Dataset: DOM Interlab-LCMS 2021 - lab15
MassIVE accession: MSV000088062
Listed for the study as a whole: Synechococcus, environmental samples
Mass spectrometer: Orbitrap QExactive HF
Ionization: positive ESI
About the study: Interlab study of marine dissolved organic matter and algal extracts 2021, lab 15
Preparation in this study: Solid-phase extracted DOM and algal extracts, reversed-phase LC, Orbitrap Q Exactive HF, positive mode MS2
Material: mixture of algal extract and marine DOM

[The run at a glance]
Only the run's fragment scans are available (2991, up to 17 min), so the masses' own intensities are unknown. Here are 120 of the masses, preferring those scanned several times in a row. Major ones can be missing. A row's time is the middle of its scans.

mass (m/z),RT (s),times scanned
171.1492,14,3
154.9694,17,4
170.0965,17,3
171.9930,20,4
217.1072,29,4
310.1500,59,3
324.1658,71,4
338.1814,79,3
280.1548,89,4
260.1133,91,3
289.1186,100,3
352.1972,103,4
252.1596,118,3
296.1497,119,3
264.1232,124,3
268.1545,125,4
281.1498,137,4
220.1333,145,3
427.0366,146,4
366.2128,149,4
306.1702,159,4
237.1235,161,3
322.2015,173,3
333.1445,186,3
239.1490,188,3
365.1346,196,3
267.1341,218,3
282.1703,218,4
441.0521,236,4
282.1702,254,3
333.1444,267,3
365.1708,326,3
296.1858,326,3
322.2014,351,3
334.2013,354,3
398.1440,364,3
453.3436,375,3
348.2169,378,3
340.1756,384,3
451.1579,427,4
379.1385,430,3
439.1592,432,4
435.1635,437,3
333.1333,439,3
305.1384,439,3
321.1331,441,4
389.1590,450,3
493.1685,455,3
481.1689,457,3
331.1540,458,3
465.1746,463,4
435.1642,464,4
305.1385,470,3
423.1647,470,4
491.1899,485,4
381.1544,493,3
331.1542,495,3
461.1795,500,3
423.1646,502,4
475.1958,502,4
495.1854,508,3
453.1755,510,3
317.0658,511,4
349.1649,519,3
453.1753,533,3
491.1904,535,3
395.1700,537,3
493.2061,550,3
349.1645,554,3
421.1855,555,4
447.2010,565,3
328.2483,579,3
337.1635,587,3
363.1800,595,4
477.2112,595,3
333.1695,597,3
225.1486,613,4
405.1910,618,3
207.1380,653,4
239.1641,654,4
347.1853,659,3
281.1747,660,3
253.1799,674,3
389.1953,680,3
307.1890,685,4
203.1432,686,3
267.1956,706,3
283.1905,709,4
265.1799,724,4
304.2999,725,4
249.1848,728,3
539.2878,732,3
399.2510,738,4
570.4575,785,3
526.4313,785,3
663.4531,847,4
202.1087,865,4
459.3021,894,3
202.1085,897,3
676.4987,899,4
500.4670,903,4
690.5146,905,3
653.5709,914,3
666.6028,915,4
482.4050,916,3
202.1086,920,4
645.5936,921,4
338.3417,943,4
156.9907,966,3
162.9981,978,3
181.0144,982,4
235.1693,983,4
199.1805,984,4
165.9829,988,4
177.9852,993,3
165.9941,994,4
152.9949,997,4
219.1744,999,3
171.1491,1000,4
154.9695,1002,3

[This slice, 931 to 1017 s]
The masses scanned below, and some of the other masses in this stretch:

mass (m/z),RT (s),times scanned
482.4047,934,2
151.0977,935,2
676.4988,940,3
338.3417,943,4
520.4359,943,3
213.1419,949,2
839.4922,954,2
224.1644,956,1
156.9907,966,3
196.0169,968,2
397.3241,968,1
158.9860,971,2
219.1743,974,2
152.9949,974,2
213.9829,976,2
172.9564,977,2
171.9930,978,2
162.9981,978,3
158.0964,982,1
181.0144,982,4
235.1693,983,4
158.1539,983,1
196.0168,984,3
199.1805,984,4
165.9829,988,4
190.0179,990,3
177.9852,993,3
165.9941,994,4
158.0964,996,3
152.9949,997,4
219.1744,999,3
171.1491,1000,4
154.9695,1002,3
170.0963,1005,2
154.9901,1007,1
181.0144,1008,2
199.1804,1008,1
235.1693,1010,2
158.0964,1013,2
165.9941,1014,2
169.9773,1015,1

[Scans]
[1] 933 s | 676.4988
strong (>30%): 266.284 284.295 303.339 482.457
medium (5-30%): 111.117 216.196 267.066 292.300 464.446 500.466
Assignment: C36H70NO10+; most likely C36H69NO10 as [M+H]+. No structure assigned. (p = 0.88).
Chance of each structure for C36H69NO10 [M+H]+: CCCCCCCCCCCCCCCC(O)C(COC1OC(C(=O)O)C(O)C(O)C1O)NC(=O)C(O)CCCCCCCCCC (in silico): 0.19; not listed: 0.81

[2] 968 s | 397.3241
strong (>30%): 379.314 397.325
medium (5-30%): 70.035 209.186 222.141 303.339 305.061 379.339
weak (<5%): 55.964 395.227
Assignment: Losses from the precursor: H2O to 379.314. Candidate ion formulas, none certain: C23H45N2OS+ 0.14. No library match.

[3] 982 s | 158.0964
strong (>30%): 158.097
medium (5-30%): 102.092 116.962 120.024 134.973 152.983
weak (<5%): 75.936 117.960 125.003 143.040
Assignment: No confident formula. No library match.

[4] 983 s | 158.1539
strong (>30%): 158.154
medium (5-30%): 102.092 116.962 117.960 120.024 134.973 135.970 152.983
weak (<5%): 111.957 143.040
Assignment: Losses from the precursor: C4H8 to 102.092. C9H20NO+; most likely C9H19NO as [M+H]+. No structure assigned.

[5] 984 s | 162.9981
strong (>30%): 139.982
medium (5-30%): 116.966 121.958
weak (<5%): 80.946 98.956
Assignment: Likely inorganic or metal-containing ion. (p = 0.80)

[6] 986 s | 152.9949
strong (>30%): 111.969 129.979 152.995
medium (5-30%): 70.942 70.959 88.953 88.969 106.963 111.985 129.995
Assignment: Likely inorganic or metal-containing ion. (p = 0.80)

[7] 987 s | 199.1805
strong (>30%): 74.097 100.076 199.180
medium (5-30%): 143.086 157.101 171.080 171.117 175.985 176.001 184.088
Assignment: C11H23N2O+; most likely C11H22N2O as [M+H]+. No structure assigned. (p = 0.83)

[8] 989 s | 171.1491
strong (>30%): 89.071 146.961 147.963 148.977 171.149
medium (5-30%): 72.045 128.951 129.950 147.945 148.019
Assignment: Peaks explained: 89.071 C3H9N2O+, 72.045 C3H6NO+. Best ion formula, uncertain: C9H19N2O+.

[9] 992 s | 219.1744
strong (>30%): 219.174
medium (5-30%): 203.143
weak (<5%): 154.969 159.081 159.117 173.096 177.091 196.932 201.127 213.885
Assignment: Best ion formula, uncertain: C15H23O+. (p = 0.77).
Chance of each structure for C15H22O [M+H]+: 4,4,6,7-tetramethyltricyclo[5.3.1.01,5]undec-2-en-8-one, CC1C2C(C)(C)C=CC23CCC(=O)C1(C)C3: 0.11; 2,2,3,4,5,6,7-heptamethyl-4H-1-benzofuran, CC1=C2OC(C)(C)C(C)=C2C(C)C(C)=C1C: 0.03; not listed: 0.86

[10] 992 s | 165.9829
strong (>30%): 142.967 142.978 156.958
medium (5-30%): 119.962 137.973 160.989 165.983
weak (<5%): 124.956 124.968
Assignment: Likely inorganic or metal-containing ion. (p = 0.80)

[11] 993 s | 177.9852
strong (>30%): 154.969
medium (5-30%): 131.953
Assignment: Likely inorganic or metal-containing ion. (p = 0.80)

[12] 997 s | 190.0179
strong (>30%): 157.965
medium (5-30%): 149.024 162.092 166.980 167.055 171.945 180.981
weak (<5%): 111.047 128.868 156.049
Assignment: Likely inorganic or metal-containing ion. (p = 0.80)

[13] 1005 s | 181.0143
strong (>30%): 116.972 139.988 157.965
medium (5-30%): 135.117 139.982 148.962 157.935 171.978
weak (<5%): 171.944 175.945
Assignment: Likely inorganic or metal-containing ion. (p = 0.80)

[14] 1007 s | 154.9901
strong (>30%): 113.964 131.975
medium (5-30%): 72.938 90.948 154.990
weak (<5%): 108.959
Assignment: Likely inorganic or metal-containing ion. (p = 0.80)

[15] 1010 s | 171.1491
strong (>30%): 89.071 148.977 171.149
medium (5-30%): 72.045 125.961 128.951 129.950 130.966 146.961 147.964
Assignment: Best ion formula, uncertain: C9H19N2O+.

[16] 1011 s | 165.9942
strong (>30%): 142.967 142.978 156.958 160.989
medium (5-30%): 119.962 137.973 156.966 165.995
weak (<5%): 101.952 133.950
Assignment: Likely inorganic or metal-containing ion. (p = 0.80)

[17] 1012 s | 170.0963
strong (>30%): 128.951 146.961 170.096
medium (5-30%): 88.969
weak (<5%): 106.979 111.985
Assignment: Best ion formula, uncertain: C12H12N+. Some main peaks are unassigned, so the spectrum may be mixed.

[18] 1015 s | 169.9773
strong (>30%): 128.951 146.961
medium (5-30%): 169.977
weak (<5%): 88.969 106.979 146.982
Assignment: Likely inorganic or metal-containing ion. (p = 0.80)

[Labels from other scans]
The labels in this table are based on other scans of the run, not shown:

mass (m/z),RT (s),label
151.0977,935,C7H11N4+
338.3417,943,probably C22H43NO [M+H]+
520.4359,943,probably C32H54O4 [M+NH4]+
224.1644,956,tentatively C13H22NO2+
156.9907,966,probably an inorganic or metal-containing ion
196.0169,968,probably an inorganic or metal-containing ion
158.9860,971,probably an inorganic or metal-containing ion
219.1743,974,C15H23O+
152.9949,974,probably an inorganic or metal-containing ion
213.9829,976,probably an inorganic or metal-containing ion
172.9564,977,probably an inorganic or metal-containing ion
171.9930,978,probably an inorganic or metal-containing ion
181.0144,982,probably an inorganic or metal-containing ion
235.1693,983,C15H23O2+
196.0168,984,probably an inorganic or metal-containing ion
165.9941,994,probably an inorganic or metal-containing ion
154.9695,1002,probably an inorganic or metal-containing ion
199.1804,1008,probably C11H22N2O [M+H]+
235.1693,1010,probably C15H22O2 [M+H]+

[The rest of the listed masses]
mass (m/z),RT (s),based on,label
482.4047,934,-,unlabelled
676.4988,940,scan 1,probably C36H69NO10 [M+H]+
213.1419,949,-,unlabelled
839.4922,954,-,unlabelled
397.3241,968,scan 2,unlabelled
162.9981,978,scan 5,probably an inorganic or metal-containing ion
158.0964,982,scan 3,unlabelled
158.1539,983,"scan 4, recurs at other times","probably C9H19NO [M+H]+ (perhaps background, or a peak's tail)"
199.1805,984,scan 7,probably C11H22N2O [M+H]+
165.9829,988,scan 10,probably an inorganic or metal-containing ion
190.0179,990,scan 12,probably an inorganic or metal-containing ion
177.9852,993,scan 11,probably an inorganic or metal-containing ion
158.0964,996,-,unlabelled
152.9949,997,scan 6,probably an inorganic or metal-containing ion
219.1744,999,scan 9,tentatively C15H23O+
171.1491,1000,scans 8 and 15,tentatively C9H19N2O+
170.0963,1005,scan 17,tentatively C12H12N+ (the spectrum may be mixed)
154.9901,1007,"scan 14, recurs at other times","probably an inorganic or metal-containing ion (perhaps background, or a peak's tail)"
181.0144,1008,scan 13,probably an inorganic or metal-containing ion
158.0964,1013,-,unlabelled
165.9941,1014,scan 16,probably an inorganic or metal-containing ion
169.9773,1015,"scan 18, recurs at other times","probably an inorganic or metal-containing ion (perhaps background, or a peak's tail)"